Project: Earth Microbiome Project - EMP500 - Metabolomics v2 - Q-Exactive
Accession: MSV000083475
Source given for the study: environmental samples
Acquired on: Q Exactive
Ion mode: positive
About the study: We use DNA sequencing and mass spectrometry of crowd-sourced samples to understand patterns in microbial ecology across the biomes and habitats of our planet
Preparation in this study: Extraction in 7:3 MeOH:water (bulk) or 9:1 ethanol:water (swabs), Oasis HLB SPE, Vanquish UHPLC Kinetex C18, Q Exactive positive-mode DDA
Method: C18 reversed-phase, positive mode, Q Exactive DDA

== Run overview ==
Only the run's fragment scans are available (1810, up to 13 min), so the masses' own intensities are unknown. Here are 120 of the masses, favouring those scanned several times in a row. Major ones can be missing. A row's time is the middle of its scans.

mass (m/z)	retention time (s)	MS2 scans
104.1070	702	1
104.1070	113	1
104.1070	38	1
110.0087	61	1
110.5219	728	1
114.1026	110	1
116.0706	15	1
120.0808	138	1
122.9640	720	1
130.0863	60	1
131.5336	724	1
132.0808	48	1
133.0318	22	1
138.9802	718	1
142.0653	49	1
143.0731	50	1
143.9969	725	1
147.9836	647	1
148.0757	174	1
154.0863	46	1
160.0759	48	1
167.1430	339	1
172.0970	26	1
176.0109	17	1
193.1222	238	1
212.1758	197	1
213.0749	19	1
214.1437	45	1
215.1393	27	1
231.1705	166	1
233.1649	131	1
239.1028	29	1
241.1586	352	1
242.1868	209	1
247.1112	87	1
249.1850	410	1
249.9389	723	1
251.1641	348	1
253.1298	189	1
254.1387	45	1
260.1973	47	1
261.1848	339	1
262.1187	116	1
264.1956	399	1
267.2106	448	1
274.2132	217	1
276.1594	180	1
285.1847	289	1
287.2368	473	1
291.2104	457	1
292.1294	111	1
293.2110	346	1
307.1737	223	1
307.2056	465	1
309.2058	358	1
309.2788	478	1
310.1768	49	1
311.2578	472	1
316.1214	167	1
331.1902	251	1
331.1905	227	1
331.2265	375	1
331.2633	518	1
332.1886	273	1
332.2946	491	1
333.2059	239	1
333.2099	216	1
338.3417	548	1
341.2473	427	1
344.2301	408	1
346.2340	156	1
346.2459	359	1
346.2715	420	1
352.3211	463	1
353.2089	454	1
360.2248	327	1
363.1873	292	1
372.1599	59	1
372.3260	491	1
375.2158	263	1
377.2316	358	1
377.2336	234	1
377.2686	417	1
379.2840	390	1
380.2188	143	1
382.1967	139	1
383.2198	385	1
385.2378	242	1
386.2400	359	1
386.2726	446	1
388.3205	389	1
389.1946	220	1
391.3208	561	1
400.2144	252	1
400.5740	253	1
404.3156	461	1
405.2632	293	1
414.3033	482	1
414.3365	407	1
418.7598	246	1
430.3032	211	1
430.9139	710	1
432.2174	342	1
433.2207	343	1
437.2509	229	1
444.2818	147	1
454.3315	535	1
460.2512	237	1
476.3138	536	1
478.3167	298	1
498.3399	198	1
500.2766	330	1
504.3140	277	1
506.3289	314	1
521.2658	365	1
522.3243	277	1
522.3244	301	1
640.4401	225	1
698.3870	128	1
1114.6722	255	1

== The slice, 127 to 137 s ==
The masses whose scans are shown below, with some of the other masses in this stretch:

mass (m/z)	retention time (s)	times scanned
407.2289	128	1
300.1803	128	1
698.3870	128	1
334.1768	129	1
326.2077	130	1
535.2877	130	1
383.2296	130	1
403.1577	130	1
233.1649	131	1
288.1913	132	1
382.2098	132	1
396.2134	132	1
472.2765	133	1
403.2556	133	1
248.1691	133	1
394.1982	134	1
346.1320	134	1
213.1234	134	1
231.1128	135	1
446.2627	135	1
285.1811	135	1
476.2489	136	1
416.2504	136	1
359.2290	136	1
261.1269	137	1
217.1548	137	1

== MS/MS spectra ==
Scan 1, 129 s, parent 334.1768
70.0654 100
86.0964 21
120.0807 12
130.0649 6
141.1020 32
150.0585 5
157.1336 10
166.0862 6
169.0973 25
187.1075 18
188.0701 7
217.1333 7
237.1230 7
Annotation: Ion formula probably C17H24N3O4+.
Fragment ions:
- 70.0654: C4H8N+
- 86.0964: C5H12N+
- 120.0807: C8H10N+
- 130.0649: C9H8N+
- 141.1020: C7H13N2O+
- 157.1336: C8H17N2O+
- 166.0862: C9H12NO2+
- 169.0973: C8H13N2O2+
- 187.1075: C8H15N2O3+
- 188.0701: C11H10NO2+
- 217.1333: C13H17N2O+
- 237.1230: C12H17N2O3+

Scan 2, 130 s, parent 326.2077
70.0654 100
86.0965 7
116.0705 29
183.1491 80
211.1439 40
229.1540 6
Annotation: Tentatively Pro-Ile-Pro, CCC(C)C(NC(=O)C1CCCN1)C(=O)N1CCCC1C(=O)O or a related isomer (C16H27N3O4, [M+H]+).
Candidates for C16H27N3O4 [M+H]+, with the chance of each:
- Pro-Ile-Pro, CCC(C)C(NC(=O)C1CCCN1)C(=O)N1CCCC1C(=O)O (0.39)
- Pro-Leu-Pro, CC(C)CC(NC(=O)C1CCCN1)C(=O)N1CCCC1C(=O)O (0.07)
- Ile-Pro-Pro, CCC(C)C(N)C(=O)N1CCCC1C(=O)N1CCCC1C(=O)O (0.04)
- something else (0.50)
Fragment ions:
- 70.0654: C4H8N+
- 86.0965: C5H12N+
- 116.0705: C5H10NO2+
- 183.1491: C10H19N2O+
- 211.1439: C11H19N2O2+
- 229.1540: C11H21N2O3+

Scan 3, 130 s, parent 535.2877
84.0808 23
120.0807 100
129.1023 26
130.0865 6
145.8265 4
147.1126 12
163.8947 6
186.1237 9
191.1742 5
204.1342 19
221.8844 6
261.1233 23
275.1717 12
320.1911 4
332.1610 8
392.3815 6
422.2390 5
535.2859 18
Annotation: Ion C25H39N6O7+, likely [M+H]+ of C25H38N6O7; structure open. Likely class: Polypeptides.
Candidates for C25H38N6O7 [M+H]+, with the chance of each:
- CC(=O)NC(C)C(=O)NC(Cc1ccccc1)C(=O)NC(C)C(=O)NCC(=O)NC(CCCCN)C(=O)O (in silico) (0.20)
- something else (0.80)
Fragment ions:
- 84.0808: C5H10N+
- 120.0807: C8H10N+
- 129.1023: C6H13N2O+
- 130.0865: C6H12NO2+
- 147.1126: C6H15N2O2+
- 186.1237: C8H16N3O2+
- 204.1342: C8H18N3O3+
- 261.1233: C14H17N2O3+
- 275.1717: C11H23N4O4+
- 332.1610: C17H22N3O4+
- 422.2390: C20H32N5O5+
- 535.2859: C25H39N6O7+ precursor

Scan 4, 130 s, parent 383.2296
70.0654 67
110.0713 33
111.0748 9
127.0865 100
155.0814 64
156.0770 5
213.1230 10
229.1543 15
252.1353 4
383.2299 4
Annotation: Ion C18H31N4O5+, likely [M+H]+ of C18H30N4O5; structure open. Likely class: Polypeptides.
Candidates for C18H30N4O5 [M+H]+, with the chance of each:
- CC(C)CC(NC(=O)C1CCCN1C(=O)C1CCCN1C(=O)CN)C(=O)O (in silico) (0.10)
- CCC(C)C(NC(=O)C1CCCN1C(=O)C1CCCN1C(=O)CN)C(=O)O (in silico) (0.06)
- something else (0.84)
Fragment ions:
- 70.0654: C4H8N+
- 110.0713: C5H8N3+
- 127.0865: C6H11N2O+
- 155.0814: C7H11N2O2+
- 156.0770: C6H10N3O2+
- 213.1230: C10H17N2O3+
- 229.1543: C11H21N2O3+
- 383.2299: C18H31N4O5+ precursor

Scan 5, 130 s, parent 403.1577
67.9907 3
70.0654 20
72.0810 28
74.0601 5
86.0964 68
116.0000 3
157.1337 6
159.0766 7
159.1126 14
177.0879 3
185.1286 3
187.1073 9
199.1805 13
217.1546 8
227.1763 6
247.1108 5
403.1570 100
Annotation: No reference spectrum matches. Formula: undetermined. Small ions: 159.1126 C7H15N2O2+, 159.0766 C6H11N2O3+, 157.1337 C8H17N2O+, 86.0964 C5H12N+, 74.0601 C3H8NO+, 72.0810 C4H10N+, 70.0654 C4H8N+.

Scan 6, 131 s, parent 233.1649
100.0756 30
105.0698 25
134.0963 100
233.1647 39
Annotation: Ion formula probably C14H21N2O+.
Candidates for C14H20N2O [M+H]+, with the chance of each:
- N-cyclopropyl-3-(2-phenylethylamino)propanamide, O=C(CCNCCc1ccccc1)NC1CC1 (0.49)
- something else (0.51)
Fragment ions:
- 100.0756: C5H10NO+
- 105.0698: C8H9+
- 134.0963: C9H12N+
- 233.1647: C14H21N2O+ precursor

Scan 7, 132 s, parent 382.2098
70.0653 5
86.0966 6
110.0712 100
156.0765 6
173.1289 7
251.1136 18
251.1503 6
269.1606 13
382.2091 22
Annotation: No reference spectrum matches. Formula candidates: C17H28N5O5+, score 0.30. Small ions: 173.1289 C8H17N2O2+, 156.0765 C6H10N3O2+, 110.0712 C5H8N3+, 86.0966 C5H12N+, 70.0653 C4H8N+.

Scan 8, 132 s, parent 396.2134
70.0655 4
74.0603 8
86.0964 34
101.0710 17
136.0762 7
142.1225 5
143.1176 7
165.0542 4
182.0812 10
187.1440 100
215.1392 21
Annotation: Ion C19H30N3O6+, likely [M+H]+ of C19H29N3O6; structure open. Likely class: Polypeptides.
Candidates for C19H29N3O6 [M+H]+, with the chance of each:
- Thr-Leu-Tyr, CC(C)CC(NC(=O)C(N)C(C)O)C(=O)NC(Cc1ccc(O)cc1)C(=O)O (0.27)
- Thr-Ile-Tyr, CCC(C)C(NC(=O)C(N)C(C)O)C(=O)NC(Cc1ccc(O)cc1)C(=O)O (0.11)
- something else (0.62)
Fragment ions:
- 70.0655: C4H8N+
- 74.0603: C3H8NO+
- 86.0964: C5H12N+
- 101.0710: C4H9N2O+
- 136.0762: C8H10NO+
- 142.1225: C8H16NO+
- 143.1176: C7H15N2O+
- 165.0542: C9H9O3+
- 182.0812: C9H12NO3+
- 187.1440: C9H19N2O2+
- 215.1392: C10H19N2O3+

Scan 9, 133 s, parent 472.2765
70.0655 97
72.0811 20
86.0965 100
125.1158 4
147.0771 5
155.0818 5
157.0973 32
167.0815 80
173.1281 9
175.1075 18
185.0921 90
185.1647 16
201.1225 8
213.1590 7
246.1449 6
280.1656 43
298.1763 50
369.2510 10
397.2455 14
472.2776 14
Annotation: Ion C21H38N5O7+, likely [M+H]+ of C21H37N5O7; structure open. Likely class: Polypeptides.
Candidates for C21H37N5O7 [M+H]+, with the chance of each:
- CCC(C)C(NC(=O)C(CO)NC(=O)C1CCCN1)C(=O)NC(C(=O)NCC(=O)O)C(C)C (in silico) (0.10)
- CC(C)CC(NC(=O)C(CO)NC(=O)C1CCCN1)C(=O)NC(C(=O)NCC(=O)O)C(C)C (in silico) (0.03)
- something else (0.87)
Fragment ions:
- 70.0655: C4H8N+
- 72.0811: C4H10N+
- 86.0965: C5H12N+
- 147.0771: C5H11N2O3+
- 155.0818: C7H11N2O2+
- 157.0973: C7H13N2O2+
- 167.0815: C8H11N2O2+
- 173.1281: C8H17N2O2+
- 175.1075: C7H15N2O3+
- 185.0921: C8H13N2O3+
- 185.1647: C10H21N2O+
- 201.1225: C9H17N2O3+
- 213.1590: C11H21N2O2+
- 246.1449: C10H20N3O4+
- 280.1656: C14H22N3O3+
- 298.1763: C14H24N3O4+
- 397.2455: C19H33N4O5+
- 472.2776: C21H38N5O7+ precursor

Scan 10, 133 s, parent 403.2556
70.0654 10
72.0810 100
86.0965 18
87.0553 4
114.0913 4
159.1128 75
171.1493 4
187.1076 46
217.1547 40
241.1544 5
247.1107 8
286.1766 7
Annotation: Ion C18H35N4O6+, likely [M+H]+ of C18H34N4O6; structure open. A better scan would help confirm this.
Fragment ions:
- 70.0654: C4H8N+
- 72.0810: C4H10N+
- 86.0965: C5H12N+
- 87.0553: C3H7N2O+
- 114.0913: C6H12NO+
- 159.1128: C7H15N2O2+
- 171.1493: C9H19N2O+
- 187.1076: C8H15N2O3+
- 217.1547: C10H21N2O3+
- 241.1544: C12H21N2O3+
- 286.1766: C13H24N3O4+

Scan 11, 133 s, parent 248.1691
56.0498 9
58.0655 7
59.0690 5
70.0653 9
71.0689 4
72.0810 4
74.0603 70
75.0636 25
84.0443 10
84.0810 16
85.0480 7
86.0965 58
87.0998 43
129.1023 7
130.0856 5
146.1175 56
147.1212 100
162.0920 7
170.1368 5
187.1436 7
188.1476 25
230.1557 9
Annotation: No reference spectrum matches. Formula: undetermined. Precursor loses C2H4O2 to 188.1476. Small ions: 146.1175 C7H16NO2+, 86.0965 C5H12N+, 84.0810 C5H10N+, 74.0603 C3H8NO+, 70.0653 C4H8N+, 58.0655 C3H8N+, 56.0498 C3H6N+.

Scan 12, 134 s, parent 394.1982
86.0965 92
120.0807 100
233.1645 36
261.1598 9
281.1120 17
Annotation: Tentatively Ile-Phe-Asp, CCC(C)C(N)C(=O)NC(Cc1ccccc1)C(=O)NC(CC(=O)O)C(=O)O or a related isomer (C19H27N3O6, [M+H]+). Likely class: Carboxylic acids and derivatives.
Fragment ions:
- 86.0965: C5H12N+
- 120.0807: C8H10N+
- 233.1645: C14H21N2O+
- 261.1598: C15H21N2O2+

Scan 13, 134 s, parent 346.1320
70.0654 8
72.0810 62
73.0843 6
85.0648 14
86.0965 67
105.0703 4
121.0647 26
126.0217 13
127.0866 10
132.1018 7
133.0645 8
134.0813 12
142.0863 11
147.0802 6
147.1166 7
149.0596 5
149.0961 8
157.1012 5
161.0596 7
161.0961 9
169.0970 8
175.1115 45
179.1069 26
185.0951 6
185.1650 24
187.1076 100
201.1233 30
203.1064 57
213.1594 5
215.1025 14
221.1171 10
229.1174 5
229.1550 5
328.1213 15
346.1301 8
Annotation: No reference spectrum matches. Formula: undetermined. Precursor loses H2O to 328.1213. Small ions: 149.0961 C10H13O+, 147.1166 C11H15+, 142.0863 C7H12NO2+, 134.0813 C5H12NO3+, 132.1018 C6H14NO2+, 127.0866 C6H11N2O+, 121.0647 C8H9O+, 86.0965 C5H12N+, 85.0648 C5H9O+, 72.0810 C4H10N+, 70.0654 C4H8N+.

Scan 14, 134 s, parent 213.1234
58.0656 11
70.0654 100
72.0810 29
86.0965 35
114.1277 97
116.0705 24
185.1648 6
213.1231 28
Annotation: Ion C10H17N2O3+, likely [M+H]+ of C10H16N2O3; structure open. Likely class: Carboxylic acids and derivatives.
Candidates for C10H16N2O3 [M+H]+, with the chance of each:
- Pro-Pro, O=C(O)C1CCCN1C(=O)C1CCCN1 (0.41)
- something else (0.59)
Fragment ions:
- 58.0656: C3H8N+
- 70.0654: C4H8N+
- 72.0810: C4H10N+
- 86.0965: C5H12N+
- 114.1277: C7H16N+
- 116.0705: C5H10NO2+
- 213.1231: C10H17N2O3+ precursor

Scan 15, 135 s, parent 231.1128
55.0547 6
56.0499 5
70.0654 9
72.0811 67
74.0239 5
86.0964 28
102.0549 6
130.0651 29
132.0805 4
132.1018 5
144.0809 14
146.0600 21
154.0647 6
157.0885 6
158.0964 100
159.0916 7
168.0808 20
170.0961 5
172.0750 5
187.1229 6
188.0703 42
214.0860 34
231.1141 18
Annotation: Tentative: Tetrahydroharman-3-carboxylic acid (C13H14N2O2, [M+H]+), CC1NC(C(=O)O)Cc2c1[nH]c1ccccc21, or a close isomer. Class: Alkaloids and derivatives > Harmala alkaloids.
Fragment ions:
- 56.0499: C3H6N+
- 74.0239: C2H4NO2+
- 102.0549: C4H8NO2+
- 130.0651: C9H8N+
- 132.0805: C9H10N+
- 144.0809: C10H10N+
- 146.0600: C9H8NO+
- 154.0647: C11H8N+
- 158.0964: C11H12N+
- 159.0916: C10H11N2+
- 168.0808: C12H10N+
- 170.0961: C12H12N+
- 172.0750: C11H10NO+
- 187.1229: C12H15N2+
- 188.0703: C11H10NO2+
- 214.0860: C13H12NO2+
- 231.1141: C13H15N2O2+ precursor

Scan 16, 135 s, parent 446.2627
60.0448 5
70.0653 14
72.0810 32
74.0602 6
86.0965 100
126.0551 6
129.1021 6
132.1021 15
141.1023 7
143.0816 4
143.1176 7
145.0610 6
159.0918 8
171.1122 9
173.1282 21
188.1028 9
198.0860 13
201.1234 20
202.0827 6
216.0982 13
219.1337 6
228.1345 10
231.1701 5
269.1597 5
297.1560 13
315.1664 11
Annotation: Ion formula probably C19H36N5O7+.
Fragment ions:
- 60.0448: C2H6NO+
- 70.0653: C4H8N+
- 72.0810: C4H10N+
- 74.0602: C3H8NO+
- 86.0965: C5H12N+
- 126.0551: C6H8NO2+
- 129.1021: C6H13N2O+
- 132.1021: C6H14NO2+
- 141.1023: C7H13N2O+
- 143.0816: C6H11N2O2+
- 143.1176: C7H15N2O+
- 145.0610: C5H9N2O3+
- 159.0918: C10H11N2+
- 171.1122: C8H15N2O2+
- 173.1282: C8H17N2O2+
- 188.1028: C7H14N3O3+
- 201.1234: C9H17N2O3+
- 202.0827: C7H12N3O4+
- 216.0982: C8H14N3O4+
- 219.1337: C9H19N2O4+
- 228.1345: C10H18N3O3+
- 231.1701: C11H23N2O3+
- 269.1597: C11H25O7+
- 297.1560: C13H21N4O4+
- 315.1664: C13H23N4O5+

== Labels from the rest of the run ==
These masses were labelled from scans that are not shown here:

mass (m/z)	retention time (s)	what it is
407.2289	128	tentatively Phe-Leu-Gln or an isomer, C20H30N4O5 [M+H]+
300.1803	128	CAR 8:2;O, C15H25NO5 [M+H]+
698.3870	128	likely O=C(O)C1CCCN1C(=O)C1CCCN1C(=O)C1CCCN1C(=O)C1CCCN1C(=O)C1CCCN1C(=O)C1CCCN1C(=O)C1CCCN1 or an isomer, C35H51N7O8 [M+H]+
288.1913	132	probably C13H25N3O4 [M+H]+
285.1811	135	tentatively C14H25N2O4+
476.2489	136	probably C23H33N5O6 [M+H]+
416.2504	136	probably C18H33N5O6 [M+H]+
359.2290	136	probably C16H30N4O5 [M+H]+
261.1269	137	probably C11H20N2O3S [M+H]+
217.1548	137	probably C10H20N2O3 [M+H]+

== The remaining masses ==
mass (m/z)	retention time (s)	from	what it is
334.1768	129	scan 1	tentatively C17H24N3O4+
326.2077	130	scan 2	tentatively Pro-Ile-Pro or an isomer, C16H27N3O4 [M+H]+
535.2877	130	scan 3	probably C25H38N6O7 [M+H]+
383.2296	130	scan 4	probably C18H30N4O5 [M+H]+
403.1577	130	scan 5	unknown
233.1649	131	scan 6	tentatively C14H21N2O+
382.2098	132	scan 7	unknown
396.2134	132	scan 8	probably C19H29N3O6 [M+H]+
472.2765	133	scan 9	probably C21H37N5O7 [M+H]+
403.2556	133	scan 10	probably C18H34N4O6 [M+H]+
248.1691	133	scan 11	unknown
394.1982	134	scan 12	tentatively Ile-Phe-Asp or an isomer, C19H27N3O6 [M+H]+
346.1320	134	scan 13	unknown
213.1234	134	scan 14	probably C10H16N2O3 [M+H]+
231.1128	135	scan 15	tentatively Tetrahydroharman-3-carboxylic acid or an isomer, C13H14N2O2 [M+H]+
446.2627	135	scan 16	tentatively C19H36N5O7+